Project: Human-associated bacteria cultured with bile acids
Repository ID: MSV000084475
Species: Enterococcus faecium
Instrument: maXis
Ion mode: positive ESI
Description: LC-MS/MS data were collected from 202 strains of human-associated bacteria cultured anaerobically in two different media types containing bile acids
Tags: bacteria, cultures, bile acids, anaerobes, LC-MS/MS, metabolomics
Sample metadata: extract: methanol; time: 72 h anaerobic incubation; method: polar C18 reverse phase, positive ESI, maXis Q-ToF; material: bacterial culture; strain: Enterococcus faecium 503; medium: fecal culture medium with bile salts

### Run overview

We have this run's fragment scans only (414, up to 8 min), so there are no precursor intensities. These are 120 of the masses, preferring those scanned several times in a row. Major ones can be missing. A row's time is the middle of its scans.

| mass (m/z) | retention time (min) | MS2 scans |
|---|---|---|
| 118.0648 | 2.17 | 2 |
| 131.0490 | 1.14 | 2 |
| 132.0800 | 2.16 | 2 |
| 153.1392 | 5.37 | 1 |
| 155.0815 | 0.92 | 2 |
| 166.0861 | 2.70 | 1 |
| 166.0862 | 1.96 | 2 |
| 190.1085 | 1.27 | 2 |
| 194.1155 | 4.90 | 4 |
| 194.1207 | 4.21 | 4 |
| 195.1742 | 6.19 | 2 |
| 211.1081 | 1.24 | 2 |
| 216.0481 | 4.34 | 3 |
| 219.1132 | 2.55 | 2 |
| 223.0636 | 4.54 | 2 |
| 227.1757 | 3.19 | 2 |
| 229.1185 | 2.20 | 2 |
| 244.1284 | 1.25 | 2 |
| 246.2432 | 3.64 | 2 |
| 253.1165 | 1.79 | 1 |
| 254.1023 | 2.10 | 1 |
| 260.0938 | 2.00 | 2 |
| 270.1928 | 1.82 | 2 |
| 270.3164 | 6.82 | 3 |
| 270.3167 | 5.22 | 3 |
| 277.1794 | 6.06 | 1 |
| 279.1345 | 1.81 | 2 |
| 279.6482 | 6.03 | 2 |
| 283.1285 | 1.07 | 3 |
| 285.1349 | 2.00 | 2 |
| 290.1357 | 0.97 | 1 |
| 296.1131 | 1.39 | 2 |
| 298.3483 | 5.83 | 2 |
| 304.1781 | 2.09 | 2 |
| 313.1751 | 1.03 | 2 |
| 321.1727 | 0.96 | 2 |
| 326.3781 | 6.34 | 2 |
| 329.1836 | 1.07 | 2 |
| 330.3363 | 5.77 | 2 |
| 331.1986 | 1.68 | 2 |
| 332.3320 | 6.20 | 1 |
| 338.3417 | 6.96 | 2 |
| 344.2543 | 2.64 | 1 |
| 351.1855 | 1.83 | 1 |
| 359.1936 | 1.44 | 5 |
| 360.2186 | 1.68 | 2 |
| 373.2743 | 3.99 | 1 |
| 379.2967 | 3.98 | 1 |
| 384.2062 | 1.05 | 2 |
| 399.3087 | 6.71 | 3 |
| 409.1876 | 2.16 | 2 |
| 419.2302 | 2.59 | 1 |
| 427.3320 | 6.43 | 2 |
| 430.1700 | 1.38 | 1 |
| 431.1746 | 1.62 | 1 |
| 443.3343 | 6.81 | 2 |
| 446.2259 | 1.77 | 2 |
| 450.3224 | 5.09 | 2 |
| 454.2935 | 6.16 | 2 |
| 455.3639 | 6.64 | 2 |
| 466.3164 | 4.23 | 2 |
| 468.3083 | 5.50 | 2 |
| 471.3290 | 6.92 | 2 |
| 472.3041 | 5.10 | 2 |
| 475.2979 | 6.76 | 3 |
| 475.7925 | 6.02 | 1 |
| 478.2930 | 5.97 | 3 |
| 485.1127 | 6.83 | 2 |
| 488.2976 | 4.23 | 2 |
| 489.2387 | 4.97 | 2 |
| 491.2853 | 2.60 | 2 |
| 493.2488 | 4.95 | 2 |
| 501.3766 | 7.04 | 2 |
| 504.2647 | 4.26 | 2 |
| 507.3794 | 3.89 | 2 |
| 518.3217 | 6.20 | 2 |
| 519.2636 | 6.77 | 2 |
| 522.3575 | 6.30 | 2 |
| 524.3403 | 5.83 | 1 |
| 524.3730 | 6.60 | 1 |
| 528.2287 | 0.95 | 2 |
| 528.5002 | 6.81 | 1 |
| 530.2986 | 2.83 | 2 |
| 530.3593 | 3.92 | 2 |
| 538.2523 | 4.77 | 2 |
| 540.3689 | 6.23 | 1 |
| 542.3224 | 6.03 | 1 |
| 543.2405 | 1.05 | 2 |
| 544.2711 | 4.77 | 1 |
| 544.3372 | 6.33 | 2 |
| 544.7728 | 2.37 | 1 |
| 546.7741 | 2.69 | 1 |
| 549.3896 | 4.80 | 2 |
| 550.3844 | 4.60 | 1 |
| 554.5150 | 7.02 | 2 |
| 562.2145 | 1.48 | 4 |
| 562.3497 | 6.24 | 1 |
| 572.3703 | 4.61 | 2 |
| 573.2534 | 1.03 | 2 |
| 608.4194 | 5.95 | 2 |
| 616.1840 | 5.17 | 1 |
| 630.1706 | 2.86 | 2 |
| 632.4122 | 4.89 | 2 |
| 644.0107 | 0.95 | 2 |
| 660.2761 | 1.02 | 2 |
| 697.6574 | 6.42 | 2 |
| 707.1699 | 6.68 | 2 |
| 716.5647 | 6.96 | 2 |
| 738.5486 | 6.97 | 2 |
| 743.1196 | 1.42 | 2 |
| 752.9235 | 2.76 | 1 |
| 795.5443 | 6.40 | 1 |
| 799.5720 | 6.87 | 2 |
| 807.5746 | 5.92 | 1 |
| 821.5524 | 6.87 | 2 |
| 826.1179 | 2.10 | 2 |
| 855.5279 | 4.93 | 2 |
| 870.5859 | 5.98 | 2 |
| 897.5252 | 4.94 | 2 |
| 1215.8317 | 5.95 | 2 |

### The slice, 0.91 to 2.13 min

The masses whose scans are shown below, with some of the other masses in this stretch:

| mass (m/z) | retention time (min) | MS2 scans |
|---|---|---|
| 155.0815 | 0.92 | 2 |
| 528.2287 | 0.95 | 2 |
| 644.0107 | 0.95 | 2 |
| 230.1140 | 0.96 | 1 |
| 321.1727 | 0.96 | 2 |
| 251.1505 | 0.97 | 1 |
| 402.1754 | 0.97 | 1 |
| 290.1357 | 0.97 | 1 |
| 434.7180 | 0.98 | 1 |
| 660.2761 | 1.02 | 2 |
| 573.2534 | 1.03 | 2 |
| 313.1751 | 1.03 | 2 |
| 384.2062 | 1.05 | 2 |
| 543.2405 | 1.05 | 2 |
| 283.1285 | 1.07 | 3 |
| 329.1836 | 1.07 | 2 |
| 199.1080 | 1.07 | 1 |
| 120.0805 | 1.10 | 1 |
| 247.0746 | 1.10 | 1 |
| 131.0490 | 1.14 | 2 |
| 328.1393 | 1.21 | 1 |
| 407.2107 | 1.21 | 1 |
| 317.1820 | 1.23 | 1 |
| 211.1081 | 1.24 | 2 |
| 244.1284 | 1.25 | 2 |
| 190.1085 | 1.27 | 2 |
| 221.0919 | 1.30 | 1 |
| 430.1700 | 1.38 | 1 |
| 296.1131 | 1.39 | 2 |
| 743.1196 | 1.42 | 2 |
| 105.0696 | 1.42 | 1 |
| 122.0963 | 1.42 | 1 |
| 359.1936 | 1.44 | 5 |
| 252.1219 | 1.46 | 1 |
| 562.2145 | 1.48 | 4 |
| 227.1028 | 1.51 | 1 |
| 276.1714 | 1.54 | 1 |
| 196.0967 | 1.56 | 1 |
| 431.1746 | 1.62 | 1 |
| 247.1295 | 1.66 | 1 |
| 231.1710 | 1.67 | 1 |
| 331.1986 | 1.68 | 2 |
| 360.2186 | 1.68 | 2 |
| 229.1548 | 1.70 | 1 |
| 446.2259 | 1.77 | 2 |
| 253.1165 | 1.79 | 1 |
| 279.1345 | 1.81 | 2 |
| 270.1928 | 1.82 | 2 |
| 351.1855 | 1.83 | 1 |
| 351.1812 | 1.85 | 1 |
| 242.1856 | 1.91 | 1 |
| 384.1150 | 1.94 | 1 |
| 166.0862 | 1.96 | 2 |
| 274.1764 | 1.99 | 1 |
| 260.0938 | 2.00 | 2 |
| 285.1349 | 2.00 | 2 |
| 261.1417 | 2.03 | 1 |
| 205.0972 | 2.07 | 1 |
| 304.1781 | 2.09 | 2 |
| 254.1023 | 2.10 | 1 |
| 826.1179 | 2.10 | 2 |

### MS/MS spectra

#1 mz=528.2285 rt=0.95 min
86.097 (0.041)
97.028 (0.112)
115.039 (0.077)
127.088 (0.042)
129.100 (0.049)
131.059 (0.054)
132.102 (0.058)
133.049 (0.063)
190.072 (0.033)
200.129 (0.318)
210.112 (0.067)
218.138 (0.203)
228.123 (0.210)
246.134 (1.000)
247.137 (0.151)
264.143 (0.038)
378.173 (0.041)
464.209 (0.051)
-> Ion formula C21H38NO14+; adduct and structure open. (p = 0.97)

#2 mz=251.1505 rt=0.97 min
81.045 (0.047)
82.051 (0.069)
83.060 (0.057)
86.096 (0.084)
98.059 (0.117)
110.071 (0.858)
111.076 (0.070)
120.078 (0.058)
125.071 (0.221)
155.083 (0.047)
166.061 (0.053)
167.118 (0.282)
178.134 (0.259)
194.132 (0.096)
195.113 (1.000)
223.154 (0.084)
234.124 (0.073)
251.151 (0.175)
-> Ion formula C12H19N4O2+; adduct and structure open. (p = 0.97) Likely class: Carboxylic acids and derivatives.

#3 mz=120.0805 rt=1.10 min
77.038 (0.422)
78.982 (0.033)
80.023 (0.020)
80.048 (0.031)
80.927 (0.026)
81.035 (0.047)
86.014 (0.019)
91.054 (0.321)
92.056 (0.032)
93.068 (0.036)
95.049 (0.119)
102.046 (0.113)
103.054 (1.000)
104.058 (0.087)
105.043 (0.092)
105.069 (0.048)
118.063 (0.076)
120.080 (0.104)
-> Ion formula C8H10N+; adduct and structure open. (p = 1.00)

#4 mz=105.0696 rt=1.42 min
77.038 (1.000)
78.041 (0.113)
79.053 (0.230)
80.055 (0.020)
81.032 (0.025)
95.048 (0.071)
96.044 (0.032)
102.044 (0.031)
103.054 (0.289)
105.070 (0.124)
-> Ion formula C8H9+; adduct and structure open. (p = 1.00)

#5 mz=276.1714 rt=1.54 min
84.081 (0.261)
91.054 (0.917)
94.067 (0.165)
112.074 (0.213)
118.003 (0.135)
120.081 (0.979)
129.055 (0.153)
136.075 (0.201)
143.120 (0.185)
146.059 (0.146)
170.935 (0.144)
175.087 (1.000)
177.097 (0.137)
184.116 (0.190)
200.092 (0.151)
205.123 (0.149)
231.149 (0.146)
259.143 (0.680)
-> Ion C15H22N3O2+, likely [M+H]+ of C15H21N3O2; structure open. (p = 0.73)

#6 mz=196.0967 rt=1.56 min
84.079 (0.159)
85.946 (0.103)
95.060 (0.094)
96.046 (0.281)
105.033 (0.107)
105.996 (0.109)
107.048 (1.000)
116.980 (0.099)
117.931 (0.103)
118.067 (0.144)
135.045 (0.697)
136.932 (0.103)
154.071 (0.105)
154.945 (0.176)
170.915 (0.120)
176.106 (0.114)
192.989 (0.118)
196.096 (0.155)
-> Ion formula C10H14NO3+; adduct and structure open.

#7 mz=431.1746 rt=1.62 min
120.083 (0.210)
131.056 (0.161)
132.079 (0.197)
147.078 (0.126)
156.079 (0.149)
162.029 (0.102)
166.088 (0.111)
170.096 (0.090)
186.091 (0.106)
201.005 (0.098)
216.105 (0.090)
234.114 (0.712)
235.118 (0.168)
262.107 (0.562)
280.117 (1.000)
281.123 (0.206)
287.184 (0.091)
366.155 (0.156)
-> Ion C19H28NO10+, likely [M+H]+ of C19H27NO10; structure open. What was isolated is the M+1 isotope of that ion. (p = 0.77)

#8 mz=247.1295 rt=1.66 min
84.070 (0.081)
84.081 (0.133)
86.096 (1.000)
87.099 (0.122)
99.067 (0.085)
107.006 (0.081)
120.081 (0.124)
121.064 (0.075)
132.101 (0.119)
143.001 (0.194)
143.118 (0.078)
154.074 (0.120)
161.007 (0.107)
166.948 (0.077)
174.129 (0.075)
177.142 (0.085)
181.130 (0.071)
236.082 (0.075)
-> Ion C10H19N2O5+, likely [M+H]+ of C10H18N2O5; structure open. This scan alone may not settle the call. (p = 0.90).
Structure candidates for C10H18N2O5 [M+H]+, most likely first:
- Asp-Ile, CCC(C)C(NC(=O)C(N)CC(=O)O)C(=O)O: 0.06
- aspartylleucine, CC(C)CC(NC(=O)C(N)CC(=O)O)C(=O)O: 0.04
- not listed: 0.90

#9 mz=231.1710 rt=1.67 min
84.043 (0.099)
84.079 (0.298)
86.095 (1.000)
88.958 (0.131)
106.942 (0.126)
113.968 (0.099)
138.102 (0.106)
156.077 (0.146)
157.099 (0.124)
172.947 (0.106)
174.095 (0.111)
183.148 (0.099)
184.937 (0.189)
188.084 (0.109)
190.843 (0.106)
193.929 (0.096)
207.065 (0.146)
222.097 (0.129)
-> Ion formula C11H23N2O3+; adduct and structure open. This scan alone may not settle the call. Some main peaks are unassigned, so the spectrum may be mixed.

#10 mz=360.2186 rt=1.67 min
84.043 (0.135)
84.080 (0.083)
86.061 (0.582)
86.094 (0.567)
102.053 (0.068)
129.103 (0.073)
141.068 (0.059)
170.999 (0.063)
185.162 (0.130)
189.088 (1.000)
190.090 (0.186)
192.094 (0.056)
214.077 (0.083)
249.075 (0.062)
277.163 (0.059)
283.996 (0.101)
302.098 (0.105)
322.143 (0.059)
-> Ion formula probably C21H30NO4+. This scan alone may not settle the call. Some main peaks are unassigned, so the spectrum may be mixed.

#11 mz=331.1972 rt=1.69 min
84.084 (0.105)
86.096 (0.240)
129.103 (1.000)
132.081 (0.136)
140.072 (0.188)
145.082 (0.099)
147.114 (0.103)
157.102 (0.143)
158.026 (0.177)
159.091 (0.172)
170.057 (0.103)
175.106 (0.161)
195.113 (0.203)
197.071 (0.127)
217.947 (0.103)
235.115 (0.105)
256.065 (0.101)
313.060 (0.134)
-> Ion formula probably C14H27N4O5+. (p = 0.55)

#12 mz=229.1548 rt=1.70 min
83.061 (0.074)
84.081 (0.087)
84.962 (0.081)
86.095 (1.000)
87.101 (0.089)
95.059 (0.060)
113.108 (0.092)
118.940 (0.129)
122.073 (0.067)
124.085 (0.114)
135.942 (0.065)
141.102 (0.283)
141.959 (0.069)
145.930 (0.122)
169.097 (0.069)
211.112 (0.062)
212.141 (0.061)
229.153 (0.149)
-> Ion formula probably C11H21N2O3+. (p = 0.56)

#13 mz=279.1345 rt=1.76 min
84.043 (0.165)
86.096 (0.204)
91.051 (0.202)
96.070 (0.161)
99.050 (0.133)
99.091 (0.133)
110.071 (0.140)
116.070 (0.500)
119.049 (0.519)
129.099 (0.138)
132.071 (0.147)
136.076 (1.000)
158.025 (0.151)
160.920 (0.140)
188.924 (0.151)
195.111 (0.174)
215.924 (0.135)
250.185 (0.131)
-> Ion C14H19N2O4+, likely [M+H]+ of C14H18N2O4; structure open.

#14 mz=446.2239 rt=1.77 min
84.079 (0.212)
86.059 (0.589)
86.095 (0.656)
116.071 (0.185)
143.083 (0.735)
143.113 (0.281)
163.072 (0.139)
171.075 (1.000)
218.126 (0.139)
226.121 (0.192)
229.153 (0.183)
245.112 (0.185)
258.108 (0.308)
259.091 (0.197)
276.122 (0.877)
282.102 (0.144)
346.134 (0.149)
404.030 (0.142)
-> Ion C18H32N5O8+, likely [M+H]+ of C18H31N5O8; structure open. This scan alone may not settle the call. (p = 0.80)

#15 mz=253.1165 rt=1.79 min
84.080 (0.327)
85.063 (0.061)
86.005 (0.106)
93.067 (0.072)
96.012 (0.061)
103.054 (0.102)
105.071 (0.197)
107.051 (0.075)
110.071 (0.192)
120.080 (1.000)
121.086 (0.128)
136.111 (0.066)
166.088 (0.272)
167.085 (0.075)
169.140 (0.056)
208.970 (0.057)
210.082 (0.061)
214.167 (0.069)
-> Fragments with one fitting formula: 136.111 C9H14N+, 120.080 C8H10N+, 110.071 C5H8N3+, 103.054 C8H7+, 84.080 C5H10N+.

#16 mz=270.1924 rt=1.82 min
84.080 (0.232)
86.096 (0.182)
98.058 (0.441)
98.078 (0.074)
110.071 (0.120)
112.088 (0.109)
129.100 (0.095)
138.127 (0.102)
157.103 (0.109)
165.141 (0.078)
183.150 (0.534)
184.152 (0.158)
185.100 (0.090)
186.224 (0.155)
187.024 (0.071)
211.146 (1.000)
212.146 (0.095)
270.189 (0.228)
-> Ion formula probably C12H24N5O2+.

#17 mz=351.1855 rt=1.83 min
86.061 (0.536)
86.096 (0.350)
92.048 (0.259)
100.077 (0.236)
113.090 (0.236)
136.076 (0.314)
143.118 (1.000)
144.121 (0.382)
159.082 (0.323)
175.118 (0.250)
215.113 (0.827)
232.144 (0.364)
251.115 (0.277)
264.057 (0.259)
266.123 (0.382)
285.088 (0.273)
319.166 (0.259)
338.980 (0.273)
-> Ion formula probably C19H28ClN2O2+. This scan alone may not settle the call. Some main peaks are unassigned, so the spectrum may be mixed.

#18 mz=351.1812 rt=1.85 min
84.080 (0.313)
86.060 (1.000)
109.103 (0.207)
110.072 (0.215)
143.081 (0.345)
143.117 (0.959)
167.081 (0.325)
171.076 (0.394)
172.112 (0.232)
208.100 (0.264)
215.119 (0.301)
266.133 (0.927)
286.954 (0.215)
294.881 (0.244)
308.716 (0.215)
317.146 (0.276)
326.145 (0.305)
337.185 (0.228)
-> Ion formula probably C19H28ClN2O2+. This scan alone may not settle the call. Some main peaks are unassigned, so the spectrum may be mixed.

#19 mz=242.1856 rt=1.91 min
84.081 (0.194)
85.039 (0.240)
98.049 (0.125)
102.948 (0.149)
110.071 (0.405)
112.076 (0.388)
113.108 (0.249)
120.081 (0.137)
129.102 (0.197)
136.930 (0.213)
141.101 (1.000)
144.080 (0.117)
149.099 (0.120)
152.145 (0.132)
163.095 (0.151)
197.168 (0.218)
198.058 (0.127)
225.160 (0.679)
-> Ion formula probably C12H24N3O2+. (p = 0.53)

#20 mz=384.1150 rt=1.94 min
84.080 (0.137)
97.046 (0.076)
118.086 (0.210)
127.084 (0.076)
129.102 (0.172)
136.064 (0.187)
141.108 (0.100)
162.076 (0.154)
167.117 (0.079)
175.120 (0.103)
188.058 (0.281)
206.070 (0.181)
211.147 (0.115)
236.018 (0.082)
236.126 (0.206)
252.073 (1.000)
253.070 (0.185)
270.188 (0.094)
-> Likely S-N6-succinyladenosine, O=C(O)CC(Nc1ncnc2c1ncn2C1OC(CO)C(O)C1O)C(=O)O (C14H17N5O8, [M+H]+). (p = 0.85). Likely class: Purine nucleosides.
Structure candidates for C14H17N5O8 [M+H]+, most likely first:
- S-N6-succinyladenosine, O=C(O)CC(Nc1ncnc2c1ncn2C1OC(CO)C(O)C1O)C(=O)O: 0.85
- Nc1nc2c(c(=O)[nH]1)n(CC=CC(=O)O)c(=O)n2C1OC(CO)C(O)C1O: 0.04
- not listed: 0.11

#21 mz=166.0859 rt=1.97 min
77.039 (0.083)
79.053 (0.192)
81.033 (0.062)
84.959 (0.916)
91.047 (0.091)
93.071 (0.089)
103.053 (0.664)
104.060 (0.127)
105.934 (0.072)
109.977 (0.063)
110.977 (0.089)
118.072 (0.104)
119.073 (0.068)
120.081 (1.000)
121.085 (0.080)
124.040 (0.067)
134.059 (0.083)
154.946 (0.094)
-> Ion C9H12NO2+, likely [M+H]+ of C9H11NO2; structure open. This scan alone may not settle the call. (p = 0.82).
Structure candidates for C9H11NO2 [M+H]+, most likely first:
- Phenylalanine, NC(Cc1ccccc1)C(=O)O: 0.12
- not listed: 0.88

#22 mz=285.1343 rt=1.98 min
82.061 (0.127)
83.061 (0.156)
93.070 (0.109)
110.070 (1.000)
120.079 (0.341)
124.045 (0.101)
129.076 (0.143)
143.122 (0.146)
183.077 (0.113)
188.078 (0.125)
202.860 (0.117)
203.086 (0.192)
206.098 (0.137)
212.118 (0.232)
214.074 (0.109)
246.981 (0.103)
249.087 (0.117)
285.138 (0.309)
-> Ion C15H17N4O2+, likely [M+H]+ of C15H16N4O2; structure open. This scan alone may not settle the call. (p = 0.71).
Structure candidates for C15H16N4O2 [M+H]+, most likely first:
- CYCLO(-HIS-PHE), O=C1NC(Cc2cnc[nH]2)C(=O)NC1Cc1ccccc1: 0.25
- not listed: 0.75

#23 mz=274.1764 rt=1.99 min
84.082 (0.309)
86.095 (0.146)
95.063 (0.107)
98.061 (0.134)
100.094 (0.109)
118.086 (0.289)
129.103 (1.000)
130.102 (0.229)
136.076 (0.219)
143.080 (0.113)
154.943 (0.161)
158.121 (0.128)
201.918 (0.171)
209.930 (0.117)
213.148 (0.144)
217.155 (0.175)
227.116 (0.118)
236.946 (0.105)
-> Ion formula probably C12H24N3O4+. (p = 0.56).
Structure candidates for C12H23N3O4 [M+H]+, most likely first:
- Gly-Val-Val, CC(C)C(NC(=O)C(NC(=O)CN)C(C)C)C(=O)O: 0.21
- CC(=O)C(NC(=O)C(NC(=O)CN)C(C)C)C(C)O: 0.03
- not listed: 0.76

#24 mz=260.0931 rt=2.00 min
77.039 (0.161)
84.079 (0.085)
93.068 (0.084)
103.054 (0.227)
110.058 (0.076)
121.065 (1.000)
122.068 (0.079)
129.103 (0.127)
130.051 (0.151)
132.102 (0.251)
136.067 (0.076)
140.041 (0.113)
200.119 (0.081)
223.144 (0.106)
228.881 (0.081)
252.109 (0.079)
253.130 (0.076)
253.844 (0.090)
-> Ion formula probably C14H14NO4+. This scan alone may not settle the call. (p = 0.86)

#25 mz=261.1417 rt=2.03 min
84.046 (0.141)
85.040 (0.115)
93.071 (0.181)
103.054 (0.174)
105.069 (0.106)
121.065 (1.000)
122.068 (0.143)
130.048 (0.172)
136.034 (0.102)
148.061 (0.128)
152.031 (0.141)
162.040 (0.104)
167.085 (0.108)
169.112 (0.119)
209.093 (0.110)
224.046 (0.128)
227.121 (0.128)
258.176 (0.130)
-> Fragments with one fitting formula: 103.054 C8H7+.

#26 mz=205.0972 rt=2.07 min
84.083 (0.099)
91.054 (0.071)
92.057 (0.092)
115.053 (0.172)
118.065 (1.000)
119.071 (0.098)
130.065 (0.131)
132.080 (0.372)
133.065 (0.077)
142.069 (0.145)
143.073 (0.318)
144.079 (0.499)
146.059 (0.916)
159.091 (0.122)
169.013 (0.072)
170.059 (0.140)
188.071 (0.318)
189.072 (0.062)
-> Tentatively Tryptophan, NC(Cc1c[nH]c2ccccc12)C(=O)O (C11H12N2O2, [M+H]+). (p = 0.70). Likely class: Indoles and derivatives.
Structure candidates for C11H12N2O2 [M+H]+, most likely first:
- Tryptophan, NC(Cc1c[nH]c2ccccc12)C(=O)O: 0.70
- not listed: 0.30

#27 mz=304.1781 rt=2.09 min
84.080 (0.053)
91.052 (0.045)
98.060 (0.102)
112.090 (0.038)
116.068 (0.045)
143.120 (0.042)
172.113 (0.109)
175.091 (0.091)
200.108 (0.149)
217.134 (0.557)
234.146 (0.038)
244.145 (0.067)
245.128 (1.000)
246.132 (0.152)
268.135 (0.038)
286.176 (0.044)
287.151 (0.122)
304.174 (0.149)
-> Ion C15H22N5O2+, likely [M+H]+ of C15H21N5O2; structure open. This scan alone may not settle the call. (p = 0.70).
Structure candidates for C15H21N5O2 [M+H]+, most likely first:
- N=C(N)NCCCC1NC(=O)C(Cc2ccccc2)NC1=O: 0.16
- not listed: 0.84

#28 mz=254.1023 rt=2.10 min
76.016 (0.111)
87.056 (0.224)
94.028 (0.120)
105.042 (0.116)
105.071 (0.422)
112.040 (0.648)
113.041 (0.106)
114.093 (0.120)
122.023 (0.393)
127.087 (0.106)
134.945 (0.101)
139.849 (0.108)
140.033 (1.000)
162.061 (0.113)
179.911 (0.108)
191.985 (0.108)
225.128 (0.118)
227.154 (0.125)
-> Ion C12H16NO5+, likely [M+H]+ of C12H15NO5; structure open.

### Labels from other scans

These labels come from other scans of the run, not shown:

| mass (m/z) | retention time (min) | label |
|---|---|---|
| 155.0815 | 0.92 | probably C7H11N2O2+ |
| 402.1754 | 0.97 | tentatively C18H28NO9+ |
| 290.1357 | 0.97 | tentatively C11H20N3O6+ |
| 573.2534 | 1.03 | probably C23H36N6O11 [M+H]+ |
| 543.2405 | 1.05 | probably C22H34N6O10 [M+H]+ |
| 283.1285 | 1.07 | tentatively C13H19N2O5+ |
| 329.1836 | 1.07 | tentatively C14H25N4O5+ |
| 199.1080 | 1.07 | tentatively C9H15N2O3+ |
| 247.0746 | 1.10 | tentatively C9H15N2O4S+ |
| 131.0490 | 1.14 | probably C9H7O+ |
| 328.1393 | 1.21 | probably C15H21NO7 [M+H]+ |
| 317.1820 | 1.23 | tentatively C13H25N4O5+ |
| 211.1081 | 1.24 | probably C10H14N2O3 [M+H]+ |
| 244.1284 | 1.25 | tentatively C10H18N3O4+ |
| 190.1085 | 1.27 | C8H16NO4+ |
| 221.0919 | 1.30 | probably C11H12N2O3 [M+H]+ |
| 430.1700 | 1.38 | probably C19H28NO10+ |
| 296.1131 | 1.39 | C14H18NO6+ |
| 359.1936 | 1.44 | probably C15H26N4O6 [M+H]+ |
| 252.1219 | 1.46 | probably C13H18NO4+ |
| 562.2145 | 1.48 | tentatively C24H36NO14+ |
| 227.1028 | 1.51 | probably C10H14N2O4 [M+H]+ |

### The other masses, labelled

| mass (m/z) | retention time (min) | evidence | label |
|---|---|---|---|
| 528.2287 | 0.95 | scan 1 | C21H38NO14+ |
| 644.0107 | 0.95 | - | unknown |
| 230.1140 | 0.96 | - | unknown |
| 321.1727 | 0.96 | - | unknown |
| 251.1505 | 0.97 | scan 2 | C12H19N4O2+ |
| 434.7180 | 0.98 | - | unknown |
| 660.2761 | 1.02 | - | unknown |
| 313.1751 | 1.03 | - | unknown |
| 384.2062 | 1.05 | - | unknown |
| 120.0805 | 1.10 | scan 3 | C8H10N+ |
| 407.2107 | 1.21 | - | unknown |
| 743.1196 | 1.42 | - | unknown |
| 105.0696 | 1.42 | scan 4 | C8H9+ |
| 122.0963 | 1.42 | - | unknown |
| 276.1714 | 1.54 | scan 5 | probably C15H21N3O2 [M+H]+ |
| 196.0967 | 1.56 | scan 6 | probably C10H14NO3+ |
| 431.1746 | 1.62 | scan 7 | perhaps an isotope peak of C19H28NO10+ |
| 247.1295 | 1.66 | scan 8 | probably C10H18N2O5 [M+H]+ |
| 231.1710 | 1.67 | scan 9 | probably C11H23N2O3+ (the spectrum may be mixed) |
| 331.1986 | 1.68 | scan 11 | tentatively C14H27N4O5+ |
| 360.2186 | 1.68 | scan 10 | tentatively C21H30NO4+ (the spectrum may be mixed) |
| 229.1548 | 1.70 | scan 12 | tentatively C11H21N2O3+ |
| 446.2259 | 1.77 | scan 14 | probably C18H31N5O8 [M+H]+ |
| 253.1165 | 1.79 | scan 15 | unknown |
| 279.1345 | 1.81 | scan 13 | probably C14H18N2O4 [M+H]+ |
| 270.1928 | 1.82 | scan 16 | tentatively C12H24N5O2+ |
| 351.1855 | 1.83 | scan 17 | tentatively C19H28ClN2O2+ (the spectrum may be mixed) |
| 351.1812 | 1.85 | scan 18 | tentatively C19H28ClN2O2+ (the spectrum may be mixed) |
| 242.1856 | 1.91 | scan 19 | tentatively C12H24N3O2+ |
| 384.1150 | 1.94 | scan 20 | likely S-N6-succinyladenosine, C14H17N5O8 [M+H]+ |
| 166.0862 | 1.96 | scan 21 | probably C9H11NO2 [M+H]+ |
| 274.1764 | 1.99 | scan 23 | tentatively C12H24N3O4+ |
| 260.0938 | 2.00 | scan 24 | tentatively C14H14NO4+ |
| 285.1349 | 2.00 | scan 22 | probably C15H16N4O2 [M+H]+ |
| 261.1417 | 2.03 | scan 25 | unknown |
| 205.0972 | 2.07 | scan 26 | tentatively Tryptophan, C11H12N2O2 [M+H]+ |
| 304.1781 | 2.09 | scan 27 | probably C15H21N5O2 [M+H]+ |
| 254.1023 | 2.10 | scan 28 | probably C12H15NO5 [M+H]+ |
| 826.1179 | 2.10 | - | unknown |